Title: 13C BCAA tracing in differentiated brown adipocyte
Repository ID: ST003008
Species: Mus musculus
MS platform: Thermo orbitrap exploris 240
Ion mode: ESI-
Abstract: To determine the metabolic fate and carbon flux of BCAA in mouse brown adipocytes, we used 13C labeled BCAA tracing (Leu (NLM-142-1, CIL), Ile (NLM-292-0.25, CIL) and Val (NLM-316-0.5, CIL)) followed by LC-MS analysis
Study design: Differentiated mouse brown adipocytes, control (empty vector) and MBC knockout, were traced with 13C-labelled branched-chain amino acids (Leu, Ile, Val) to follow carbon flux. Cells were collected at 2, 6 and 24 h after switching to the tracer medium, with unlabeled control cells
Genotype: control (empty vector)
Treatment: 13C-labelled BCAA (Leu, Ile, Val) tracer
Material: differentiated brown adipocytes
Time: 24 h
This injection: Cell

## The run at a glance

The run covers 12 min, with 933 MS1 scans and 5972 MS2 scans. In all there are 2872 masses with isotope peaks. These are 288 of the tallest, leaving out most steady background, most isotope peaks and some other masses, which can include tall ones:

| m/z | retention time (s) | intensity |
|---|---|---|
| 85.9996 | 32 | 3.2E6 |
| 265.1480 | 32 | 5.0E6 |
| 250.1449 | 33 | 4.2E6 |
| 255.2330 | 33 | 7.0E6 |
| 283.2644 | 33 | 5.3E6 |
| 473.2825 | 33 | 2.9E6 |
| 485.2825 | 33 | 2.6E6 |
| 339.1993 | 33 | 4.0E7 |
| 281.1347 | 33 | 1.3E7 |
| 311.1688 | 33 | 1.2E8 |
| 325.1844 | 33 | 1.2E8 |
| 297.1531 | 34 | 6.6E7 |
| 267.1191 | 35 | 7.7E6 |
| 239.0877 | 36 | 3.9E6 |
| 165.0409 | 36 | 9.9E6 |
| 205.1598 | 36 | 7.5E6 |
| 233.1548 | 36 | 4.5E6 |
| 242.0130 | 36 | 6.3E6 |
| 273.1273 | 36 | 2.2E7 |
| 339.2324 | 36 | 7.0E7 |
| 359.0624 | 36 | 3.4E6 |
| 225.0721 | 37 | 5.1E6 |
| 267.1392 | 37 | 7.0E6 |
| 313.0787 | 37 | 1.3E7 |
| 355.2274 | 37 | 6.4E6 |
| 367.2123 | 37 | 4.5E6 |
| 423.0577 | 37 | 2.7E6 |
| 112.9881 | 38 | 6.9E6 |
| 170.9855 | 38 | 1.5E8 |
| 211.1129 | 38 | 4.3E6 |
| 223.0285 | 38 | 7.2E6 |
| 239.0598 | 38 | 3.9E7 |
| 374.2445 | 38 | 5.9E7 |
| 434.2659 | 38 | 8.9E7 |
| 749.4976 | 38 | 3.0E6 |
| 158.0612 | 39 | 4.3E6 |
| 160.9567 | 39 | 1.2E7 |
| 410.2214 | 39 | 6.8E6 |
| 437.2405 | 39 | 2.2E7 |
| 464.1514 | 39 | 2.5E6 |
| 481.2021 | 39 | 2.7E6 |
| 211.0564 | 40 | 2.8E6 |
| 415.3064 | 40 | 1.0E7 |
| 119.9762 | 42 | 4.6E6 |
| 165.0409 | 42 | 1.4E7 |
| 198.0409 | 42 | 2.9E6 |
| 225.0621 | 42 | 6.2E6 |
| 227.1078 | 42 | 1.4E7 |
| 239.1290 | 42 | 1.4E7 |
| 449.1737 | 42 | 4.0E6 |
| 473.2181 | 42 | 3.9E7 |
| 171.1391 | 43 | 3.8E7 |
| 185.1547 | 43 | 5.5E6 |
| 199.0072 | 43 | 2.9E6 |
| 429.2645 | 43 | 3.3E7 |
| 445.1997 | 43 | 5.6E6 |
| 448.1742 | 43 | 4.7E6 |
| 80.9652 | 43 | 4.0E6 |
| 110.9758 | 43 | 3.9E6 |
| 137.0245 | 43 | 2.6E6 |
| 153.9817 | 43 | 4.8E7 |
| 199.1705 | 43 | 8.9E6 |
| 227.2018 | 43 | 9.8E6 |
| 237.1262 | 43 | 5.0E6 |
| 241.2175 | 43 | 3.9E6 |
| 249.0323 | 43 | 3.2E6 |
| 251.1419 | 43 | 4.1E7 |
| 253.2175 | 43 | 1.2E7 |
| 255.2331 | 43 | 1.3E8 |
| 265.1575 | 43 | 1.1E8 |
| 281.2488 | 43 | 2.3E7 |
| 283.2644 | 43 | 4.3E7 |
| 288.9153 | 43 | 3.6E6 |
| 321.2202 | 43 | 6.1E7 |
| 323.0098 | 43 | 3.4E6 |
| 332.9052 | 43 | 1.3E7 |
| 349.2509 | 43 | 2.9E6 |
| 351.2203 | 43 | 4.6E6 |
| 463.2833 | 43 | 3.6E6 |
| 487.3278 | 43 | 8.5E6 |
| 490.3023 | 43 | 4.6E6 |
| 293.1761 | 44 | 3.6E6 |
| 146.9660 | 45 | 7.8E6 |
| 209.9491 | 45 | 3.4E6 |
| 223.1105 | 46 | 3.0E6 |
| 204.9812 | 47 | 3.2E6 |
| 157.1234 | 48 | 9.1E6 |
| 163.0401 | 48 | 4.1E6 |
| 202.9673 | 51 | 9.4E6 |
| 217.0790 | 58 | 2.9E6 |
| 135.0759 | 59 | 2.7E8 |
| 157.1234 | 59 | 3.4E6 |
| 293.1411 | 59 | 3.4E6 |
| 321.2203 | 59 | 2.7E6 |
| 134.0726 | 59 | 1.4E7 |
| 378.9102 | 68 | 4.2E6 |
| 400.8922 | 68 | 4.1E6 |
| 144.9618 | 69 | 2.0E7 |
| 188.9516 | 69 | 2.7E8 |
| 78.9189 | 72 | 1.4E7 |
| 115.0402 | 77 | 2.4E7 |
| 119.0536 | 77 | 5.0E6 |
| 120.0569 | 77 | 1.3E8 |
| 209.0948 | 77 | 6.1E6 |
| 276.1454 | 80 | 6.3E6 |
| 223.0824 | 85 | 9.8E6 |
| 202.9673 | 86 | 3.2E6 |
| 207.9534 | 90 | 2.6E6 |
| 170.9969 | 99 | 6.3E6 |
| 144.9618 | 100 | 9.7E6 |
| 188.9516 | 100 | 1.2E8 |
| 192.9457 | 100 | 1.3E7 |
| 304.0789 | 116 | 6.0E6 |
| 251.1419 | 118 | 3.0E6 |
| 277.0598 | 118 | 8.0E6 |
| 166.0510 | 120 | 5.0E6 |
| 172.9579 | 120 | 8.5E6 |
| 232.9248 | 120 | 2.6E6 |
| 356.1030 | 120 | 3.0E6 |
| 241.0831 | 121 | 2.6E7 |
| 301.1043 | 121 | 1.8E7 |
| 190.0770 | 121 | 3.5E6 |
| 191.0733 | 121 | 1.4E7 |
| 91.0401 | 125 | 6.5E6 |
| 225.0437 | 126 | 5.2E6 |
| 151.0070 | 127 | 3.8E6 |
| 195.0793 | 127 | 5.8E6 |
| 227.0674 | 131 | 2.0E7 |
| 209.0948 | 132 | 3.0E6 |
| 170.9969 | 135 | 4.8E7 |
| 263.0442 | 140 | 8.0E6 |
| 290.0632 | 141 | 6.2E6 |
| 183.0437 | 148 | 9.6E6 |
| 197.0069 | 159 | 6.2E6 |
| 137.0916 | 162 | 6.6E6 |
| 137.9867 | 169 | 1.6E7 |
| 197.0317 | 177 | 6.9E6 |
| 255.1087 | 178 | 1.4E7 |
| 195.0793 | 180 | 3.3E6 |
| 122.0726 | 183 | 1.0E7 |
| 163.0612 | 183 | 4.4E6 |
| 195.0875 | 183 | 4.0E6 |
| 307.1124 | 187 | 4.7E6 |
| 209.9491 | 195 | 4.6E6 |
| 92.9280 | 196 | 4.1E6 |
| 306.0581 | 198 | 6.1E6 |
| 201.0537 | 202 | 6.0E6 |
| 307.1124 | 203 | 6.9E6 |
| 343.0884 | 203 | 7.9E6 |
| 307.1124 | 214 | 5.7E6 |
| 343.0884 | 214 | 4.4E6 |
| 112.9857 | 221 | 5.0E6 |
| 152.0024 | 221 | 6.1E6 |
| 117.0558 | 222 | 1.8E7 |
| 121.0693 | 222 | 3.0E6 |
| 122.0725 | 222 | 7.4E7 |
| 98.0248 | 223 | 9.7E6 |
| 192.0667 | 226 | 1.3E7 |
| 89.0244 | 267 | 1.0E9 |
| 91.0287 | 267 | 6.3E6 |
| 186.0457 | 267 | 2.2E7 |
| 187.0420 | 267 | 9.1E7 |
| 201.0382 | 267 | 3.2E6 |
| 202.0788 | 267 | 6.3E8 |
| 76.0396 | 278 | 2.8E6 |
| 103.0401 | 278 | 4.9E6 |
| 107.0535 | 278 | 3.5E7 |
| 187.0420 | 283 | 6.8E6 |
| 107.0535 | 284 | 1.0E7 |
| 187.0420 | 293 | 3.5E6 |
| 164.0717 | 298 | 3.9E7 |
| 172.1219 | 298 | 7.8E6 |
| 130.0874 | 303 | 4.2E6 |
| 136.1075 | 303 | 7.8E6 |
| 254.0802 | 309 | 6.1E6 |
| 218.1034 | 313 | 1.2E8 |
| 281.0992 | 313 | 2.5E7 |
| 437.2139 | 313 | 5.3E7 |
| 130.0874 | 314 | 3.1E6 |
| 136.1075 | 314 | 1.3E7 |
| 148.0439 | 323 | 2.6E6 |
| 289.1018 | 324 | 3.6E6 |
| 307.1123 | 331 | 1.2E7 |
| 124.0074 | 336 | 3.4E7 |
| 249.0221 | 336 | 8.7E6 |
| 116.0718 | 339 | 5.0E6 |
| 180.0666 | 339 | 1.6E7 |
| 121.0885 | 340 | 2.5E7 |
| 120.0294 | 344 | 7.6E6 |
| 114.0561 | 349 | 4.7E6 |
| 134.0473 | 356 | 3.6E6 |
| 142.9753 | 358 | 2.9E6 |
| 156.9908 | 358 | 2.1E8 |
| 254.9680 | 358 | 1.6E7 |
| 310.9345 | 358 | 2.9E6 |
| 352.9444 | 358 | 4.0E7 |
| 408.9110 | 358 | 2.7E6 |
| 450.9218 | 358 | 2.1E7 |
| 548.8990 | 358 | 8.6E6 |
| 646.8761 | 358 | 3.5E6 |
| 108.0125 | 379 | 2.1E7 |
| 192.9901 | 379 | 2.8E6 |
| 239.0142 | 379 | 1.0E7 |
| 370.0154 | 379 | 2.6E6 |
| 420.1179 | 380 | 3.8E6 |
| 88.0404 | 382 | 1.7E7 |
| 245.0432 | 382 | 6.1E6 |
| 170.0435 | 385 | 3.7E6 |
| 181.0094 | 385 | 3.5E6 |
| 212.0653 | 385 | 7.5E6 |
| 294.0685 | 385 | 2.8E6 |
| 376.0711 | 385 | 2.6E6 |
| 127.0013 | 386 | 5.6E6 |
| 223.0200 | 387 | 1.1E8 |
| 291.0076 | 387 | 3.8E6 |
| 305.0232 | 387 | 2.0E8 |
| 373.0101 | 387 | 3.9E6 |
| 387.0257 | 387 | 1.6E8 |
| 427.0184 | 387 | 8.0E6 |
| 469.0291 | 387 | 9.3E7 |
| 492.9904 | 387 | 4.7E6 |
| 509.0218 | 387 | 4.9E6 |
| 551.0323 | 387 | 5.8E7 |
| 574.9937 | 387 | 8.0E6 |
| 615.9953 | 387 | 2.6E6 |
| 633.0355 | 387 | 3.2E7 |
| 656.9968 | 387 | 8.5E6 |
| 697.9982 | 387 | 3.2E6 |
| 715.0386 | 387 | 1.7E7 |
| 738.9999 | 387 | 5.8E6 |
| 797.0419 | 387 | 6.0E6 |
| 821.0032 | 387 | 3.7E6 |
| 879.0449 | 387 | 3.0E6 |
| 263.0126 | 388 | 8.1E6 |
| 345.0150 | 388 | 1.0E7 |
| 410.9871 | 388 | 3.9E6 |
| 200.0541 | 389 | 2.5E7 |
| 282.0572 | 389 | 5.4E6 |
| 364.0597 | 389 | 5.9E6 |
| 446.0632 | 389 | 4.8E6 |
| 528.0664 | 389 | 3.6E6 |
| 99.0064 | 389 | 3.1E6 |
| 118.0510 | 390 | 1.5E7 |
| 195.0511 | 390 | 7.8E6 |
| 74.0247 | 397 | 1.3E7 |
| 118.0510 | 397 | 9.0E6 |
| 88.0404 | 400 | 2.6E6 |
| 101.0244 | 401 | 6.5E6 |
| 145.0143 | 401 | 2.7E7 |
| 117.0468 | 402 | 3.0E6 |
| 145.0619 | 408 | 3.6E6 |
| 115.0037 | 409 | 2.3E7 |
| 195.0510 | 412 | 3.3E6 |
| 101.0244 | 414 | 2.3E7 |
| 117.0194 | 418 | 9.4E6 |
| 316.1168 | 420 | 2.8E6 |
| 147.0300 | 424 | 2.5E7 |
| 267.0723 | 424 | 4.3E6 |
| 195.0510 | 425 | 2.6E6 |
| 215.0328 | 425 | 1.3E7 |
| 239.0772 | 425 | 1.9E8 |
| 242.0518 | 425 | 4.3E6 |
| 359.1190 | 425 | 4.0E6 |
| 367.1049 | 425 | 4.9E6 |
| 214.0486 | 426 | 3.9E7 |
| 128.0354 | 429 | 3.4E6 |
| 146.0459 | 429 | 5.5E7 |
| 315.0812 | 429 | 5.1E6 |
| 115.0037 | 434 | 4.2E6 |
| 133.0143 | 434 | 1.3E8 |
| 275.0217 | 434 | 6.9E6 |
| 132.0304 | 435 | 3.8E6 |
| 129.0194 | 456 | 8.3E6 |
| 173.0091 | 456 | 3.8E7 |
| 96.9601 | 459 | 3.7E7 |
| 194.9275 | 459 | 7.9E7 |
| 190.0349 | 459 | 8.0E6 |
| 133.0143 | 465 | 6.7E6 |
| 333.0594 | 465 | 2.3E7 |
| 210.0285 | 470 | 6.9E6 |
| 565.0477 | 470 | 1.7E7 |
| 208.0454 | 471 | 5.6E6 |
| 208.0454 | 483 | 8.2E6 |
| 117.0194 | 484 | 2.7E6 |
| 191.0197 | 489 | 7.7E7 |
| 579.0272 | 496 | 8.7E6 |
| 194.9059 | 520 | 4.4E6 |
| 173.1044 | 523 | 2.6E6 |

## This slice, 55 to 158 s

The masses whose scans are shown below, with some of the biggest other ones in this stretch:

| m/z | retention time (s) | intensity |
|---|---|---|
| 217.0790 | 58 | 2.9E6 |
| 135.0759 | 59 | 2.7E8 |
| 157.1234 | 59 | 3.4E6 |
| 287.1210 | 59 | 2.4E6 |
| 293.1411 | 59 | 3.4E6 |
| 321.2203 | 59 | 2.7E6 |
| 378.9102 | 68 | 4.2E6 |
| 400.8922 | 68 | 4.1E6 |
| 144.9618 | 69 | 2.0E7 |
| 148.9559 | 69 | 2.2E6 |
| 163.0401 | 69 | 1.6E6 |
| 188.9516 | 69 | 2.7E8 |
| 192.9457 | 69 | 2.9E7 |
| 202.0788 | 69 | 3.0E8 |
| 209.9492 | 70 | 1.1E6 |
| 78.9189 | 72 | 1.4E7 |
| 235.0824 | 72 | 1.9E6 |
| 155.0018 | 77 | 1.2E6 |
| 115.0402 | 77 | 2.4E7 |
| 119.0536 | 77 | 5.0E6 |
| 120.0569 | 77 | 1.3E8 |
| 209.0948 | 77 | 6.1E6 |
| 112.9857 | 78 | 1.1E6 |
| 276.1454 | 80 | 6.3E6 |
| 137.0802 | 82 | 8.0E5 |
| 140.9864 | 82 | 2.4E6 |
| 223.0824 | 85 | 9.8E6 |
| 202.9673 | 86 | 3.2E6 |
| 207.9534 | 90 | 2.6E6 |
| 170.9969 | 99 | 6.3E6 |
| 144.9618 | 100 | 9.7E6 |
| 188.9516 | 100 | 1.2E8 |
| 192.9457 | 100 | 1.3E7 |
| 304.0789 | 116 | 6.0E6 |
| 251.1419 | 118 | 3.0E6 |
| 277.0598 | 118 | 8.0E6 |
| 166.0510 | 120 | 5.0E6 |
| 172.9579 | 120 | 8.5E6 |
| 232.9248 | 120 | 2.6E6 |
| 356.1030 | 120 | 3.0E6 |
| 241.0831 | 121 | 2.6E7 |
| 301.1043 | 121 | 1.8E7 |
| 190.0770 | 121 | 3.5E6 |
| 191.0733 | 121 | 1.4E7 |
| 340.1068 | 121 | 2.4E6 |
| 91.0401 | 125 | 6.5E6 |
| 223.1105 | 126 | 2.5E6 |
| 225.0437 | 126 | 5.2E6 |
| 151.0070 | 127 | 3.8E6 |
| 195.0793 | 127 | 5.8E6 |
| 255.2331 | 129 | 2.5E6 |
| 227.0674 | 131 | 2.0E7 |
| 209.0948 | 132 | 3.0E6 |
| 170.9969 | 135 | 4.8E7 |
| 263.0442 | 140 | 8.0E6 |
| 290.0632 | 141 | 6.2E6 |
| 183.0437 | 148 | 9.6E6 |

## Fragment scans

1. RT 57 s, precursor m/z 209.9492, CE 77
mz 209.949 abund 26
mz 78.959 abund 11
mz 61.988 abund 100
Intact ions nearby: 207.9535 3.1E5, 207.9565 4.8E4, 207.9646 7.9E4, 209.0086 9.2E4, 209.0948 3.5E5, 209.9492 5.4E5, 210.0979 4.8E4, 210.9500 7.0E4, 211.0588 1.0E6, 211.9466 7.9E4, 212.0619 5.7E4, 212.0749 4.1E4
Likely inorganic or metal-containing ion.

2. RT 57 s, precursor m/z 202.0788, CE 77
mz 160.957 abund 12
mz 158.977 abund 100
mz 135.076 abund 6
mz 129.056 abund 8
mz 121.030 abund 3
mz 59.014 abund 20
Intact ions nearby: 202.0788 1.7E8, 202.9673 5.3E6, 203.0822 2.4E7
Unknown.

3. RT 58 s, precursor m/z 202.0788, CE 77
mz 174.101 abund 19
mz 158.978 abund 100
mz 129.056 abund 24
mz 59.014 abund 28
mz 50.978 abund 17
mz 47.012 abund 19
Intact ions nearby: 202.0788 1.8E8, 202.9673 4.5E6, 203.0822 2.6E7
Not annotated.

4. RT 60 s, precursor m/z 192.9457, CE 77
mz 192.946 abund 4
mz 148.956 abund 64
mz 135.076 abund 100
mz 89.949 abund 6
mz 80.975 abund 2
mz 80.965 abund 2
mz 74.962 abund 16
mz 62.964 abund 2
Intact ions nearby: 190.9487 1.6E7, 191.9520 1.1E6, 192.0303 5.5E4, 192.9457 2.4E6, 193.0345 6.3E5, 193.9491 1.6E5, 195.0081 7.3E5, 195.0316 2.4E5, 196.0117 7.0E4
Likely inorganic or metal-containing ion.

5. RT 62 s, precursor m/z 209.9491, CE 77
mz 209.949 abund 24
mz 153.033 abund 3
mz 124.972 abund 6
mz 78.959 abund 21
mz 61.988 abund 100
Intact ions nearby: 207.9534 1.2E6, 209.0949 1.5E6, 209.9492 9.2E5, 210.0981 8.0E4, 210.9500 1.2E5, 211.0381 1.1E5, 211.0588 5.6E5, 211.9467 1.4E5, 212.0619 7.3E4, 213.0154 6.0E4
Likely inorganic or metal-containing ion. This scan alone may not settle the call.

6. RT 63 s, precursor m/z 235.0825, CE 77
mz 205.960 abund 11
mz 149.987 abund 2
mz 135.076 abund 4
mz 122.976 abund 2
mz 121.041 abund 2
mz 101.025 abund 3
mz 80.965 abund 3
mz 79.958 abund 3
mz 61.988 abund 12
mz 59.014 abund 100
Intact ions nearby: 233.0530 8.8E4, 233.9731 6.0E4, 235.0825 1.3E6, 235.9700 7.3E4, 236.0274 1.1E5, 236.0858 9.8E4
Tentative composition C9H15O7-. This spectrum alone may not be enough to confirm it.

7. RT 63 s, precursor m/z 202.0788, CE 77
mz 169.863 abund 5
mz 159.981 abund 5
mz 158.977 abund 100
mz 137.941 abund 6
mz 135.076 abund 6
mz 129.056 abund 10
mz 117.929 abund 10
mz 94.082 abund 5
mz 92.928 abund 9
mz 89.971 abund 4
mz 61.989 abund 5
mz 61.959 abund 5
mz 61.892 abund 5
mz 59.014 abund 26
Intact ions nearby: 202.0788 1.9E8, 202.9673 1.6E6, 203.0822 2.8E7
Not annotated.

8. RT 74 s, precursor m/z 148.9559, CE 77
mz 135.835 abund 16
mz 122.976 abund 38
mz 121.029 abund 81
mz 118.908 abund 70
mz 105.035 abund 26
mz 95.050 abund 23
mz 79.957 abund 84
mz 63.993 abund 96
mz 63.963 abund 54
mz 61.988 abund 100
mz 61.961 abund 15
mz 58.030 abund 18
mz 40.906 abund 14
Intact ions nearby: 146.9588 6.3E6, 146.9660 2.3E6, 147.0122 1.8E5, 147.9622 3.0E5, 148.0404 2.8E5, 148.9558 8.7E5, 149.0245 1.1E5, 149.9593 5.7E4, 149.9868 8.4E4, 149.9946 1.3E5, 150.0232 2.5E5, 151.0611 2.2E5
Unassigned.

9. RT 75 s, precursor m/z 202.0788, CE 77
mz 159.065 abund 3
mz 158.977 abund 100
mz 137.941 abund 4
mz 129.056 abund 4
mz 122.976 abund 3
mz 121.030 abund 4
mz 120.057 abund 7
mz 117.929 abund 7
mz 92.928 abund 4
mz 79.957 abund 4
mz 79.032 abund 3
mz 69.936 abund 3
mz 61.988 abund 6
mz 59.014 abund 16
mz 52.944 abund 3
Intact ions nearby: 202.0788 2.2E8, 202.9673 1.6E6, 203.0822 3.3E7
Unassigned.

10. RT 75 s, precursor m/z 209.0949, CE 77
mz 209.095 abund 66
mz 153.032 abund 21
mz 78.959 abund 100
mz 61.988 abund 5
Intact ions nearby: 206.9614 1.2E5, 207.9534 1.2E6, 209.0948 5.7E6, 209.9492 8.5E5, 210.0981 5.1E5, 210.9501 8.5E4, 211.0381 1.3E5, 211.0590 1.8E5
Fragment formulas: 153.032 C4H10O4P-, 78.959 O3P-. Likely formula C8H19O4P ([M-H]-, ion C8H18O4P-). Likely class: Organic phosphoric acids and derivatives.
Possible structures for C8H19O4P [M-H]- (probability): ditert-butyl hydrogen phosphate, CC(C)(C)OP(=O)(O)OC(C)(C)C: 0.18; Di-n-butyl phosphate, CCCCOP(=O)(O)OCCCC: 0.18; other: 0.64

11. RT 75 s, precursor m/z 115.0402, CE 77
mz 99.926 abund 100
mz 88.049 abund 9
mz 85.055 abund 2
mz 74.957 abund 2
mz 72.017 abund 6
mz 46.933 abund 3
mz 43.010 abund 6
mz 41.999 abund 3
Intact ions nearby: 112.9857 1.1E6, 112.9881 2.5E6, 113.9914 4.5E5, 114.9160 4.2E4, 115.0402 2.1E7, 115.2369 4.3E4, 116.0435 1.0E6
Likely formula C5H8O3 ([M-H]-, ion C5H7O3-). Some main peaks are unassigned, so the spectrum may be mixed.

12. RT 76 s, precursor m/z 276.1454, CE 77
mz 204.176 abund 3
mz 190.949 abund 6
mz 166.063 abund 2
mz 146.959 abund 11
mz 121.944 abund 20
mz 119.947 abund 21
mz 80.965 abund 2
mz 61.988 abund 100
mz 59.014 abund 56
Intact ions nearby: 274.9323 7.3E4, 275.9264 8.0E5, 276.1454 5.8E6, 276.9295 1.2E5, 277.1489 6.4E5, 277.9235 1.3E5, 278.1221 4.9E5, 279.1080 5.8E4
Ranked ion formulas (unconfirmed): C12H22NO6-, score 0.75. Small ions: 59.014 C2H3O2-.

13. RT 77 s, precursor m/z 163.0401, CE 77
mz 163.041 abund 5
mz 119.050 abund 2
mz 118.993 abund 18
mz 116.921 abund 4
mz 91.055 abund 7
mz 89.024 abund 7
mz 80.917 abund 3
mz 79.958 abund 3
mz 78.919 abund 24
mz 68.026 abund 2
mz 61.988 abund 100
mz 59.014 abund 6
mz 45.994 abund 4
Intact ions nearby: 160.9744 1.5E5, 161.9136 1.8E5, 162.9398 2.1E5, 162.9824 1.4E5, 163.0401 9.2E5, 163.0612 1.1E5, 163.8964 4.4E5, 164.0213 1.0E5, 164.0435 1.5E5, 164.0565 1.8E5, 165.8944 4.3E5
Peaks explained: 91.055 C7H7-, 59.014 C2H3O2-. The ion is C9H7O3-. Some main peaks are unassigned, so the spectrum may be mixed.

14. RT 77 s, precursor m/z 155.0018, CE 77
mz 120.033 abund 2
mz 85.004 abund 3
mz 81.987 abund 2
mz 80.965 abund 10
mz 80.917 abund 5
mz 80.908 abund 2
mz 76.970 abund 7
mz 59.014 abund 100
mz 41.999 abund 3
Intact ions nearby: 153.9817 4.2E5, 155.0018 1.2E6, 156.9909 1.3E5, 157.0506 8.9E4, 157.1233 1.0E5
Tentative composition C3H7O5S-. This scan alone may not settle the call.

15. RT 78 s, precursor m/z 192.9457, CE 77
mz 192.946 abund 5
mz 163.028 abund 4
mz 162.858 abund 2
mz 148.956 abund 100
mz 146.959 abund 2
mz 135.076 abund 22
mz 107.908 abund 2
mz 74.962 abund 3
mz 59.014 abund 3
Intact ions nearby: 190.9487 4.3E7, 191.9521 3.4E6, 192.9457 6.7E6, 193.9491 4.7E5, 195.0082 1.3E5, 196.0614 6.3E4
Likely inorganic or metal-containing ion.

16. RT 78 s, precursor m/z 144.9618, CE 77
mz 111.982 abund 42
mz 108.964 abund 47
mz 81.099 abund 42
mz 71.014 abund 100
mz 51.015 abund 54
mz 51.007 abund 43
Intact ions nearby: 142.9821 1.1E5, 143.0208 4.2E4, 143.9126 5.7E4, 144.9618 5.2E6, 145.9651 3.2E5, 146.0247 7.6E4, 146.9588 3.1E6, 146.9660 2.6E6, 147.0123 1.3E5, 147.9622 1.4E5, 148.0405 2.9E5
Tentative composition C6H3Cl2-. May be an in-source fragment. Some main peaks are unassigned, so the spectrum may be mixed.

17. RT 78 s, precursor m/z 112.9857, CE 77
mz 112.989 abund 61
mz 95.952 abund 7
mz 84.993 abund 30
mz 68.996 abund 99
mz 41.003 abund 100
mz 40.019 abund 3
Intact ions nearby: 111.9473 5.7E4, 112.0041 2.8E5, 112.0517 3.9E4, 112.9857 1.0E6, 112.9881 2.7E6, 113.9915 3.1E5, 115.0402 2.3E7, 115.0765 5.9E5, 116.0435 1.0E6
Precursor loses CO2 to 68.996. Small ions: 41.003 C2HO-.

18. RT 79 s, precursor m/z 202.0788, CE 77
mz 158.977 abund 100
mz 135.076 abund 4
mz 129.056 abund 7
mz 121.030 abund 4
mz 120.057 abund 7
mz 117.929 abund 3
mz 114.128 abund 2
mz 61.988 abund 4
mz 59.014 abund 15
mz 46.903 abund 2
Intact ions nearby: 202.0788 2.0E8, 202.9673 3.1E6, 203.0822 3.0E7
Unassigned.

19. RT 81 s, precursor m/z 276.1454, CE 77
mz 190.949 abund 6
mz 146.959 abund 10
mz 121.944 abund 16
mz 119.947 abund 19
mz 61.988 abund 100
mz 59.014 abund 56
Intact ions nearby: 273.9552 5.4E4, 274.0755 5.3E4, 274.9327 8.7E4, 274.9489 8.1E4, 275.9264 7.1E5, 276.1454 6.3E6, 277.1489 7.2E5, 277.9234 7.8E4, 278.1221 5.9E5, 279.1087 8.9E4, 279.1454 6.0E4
Ranked ion formulas (unconfirmed): C12H22NO6-, score 0.78. Small ions: 59.014 C2H3O2-.

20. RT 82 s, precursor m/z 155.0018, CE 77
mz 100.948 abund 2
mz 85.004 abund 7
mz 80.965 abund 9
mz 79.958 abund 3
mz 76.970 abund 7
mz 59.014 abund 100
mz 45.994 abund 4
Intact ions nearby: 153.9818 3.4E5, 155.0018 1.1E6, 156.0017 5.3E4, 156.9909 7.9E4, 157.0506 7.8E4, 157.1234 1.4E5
Tentative composition C3H7O5S-. This scan alone may not settle the call.

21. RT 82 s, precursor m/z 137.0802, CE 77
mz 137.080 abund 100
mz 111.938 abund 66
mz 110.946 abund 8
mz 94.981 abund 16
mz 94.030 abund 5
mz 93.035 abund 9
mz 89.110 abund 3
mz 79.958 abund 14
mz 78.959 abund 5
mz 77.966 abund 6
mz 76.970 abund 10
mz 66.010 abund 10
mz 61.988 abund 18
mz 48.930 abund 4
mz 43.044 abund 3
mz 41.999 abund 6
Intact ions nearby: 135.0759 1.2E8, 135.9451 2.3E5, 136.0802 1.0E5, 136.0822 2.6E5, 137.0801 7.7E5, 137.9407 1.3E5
Unknown.

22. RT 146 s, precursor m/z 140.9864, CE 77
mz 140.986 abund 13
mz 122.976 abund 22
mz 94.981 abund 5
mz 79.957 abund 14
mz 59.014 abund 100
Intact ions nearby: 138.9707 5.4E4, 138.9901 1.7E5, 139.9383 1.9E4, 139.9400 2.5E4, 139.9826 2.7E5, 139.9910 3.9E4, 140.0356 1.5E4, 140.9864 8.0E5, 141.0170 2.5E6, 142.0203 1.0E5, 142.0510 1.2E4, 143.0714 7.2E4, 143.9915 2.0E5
Fragment formulas: 122.976 C2H3O4S-, 94.981 CH3O3S-, 59.014 C2H3O2-. The ion is C2H5O5S-.

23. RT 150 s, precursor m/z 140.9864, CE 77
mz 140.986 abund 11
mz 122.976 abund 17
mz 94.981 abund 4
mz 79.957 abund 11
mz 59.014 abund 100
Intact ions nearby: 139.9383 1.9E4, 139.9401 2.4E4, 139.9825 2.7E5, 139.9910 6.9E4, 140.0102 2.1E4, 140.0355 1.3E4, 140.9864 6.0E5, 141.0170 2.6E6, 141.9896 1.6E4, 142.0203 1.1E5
Peaks explained: 122.976 C2H3O4S-, 59.014 C2H3O2-. The ion is C2H5O5S-. Likely class: Organic sulfonic acids and derivatives.

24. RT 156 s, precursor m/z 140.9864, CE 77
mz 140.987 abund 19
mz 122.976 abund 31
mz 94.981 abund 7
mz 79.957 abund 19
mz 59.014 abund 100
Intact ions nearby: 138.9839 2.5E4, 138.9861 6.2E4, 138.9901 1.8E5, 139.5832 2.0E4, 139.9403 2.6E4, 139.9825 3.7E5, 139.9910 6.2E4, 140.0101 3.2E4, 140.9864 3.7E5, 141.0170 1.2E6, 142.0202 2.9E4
The ion is C2H5O5S-. Likely class: Organic sulfonic acids and derivatives.

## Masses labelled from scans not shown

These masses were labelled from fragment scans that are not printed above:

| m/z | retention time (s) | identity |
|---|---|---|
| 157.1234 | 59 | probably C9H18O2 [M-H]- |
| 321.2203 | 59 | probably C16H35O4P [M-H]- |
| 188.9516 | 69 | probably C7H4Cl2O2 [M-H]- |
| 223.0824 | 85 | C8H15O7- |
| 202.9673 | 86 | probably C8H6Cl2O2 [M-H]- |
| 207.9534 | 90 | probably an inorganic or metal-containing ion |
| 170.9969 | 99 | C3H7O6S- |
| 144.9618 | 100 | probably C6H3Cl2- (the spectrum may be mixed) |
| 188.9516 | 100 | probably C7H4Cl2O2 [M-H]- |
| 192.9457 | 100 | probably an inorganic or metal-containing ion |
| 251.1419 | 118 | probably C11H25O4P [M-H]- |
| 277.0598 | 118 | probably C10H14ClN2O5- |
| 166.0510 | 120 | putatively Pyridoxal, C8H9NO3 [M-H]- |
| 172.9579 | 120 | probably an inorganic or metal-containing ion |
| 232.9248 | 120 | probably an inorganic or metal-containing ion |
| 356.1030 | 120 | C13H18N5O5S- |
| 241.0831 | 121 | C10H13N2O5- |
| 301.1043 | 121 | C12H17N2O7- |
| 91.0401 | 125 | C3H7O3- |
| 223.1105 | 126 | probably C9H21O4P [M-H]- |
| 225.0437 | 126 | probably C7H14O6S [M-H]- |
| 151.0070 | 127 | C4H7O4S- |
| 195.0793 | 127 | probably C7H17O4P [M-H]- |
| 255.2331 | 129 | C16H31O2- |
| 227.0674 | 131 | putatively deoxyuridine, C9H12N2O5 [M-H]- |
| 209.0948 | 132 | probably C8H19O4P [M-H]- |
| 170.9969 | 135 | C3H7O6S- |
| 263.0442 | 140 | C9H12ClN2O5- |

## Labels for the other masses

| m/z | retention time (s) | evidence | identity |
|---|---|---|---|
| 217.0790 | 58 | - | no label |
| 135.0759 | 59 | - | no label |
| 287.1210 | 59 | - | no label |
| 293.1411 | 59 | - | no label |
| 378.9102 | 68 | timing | probably [2M-H]- of the molecule that gives 188.9516 (C7H4Cl2O2) |
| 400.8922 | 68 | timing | probably [2M+Na-2H]- of the molecule that gives 188.9516 (C7H4Cl2O2) |
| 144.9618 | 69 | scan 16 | tentatively C6H3Cl2- (the spectrum may be mixed) |
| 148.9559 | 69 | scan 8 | no label |
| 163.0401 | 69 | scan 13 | probably C9H7O3- (the spectrum may be mixed) |
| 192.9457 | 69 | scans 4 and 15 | probably an inorganic or metal-containing ion |
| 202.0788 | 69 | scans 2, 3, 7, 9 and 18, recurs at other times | no label (perhaps background, or a peak's tail) |
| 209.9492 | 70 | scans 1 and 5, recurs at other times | probably an inorganic or metal-containing ion (perhaps background, or a peak's tail) |
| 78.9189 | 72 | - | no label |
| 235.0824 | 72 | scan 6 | tentatively C9H15O7- |
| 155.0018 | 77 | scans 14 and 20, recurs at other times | tentatively C3H7O5S- (perhaps background, or a peak's tail) |
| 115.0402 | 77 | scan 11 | probably C5H8O3 [M-H]- (the spectrum may be mixed) |
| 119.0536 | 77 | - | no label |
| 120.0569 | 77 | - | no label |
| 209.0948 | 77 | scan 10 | probably C8H19O4P [M-H]- |
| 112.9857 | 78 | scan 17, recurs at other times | no label (perhaps background, or a peak's tail) |
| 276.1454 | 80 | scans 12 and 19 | no label |
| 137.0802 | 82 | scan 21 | no label |
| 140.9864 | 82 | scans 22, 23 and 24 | C2H5O5S- |
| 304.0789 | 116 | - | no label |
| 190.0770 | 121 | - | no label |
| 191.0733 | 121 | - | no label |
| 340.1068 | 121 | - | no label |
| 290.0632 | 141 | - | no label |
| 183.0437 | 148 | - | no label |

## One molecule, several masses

- At 69 s, 3 masses probably come from one molecule, C7H4Cl2O2: 188.9516 [M-H]-, 378.9102 [2M-H]- and 400.8922 [2M+Na-2H]-.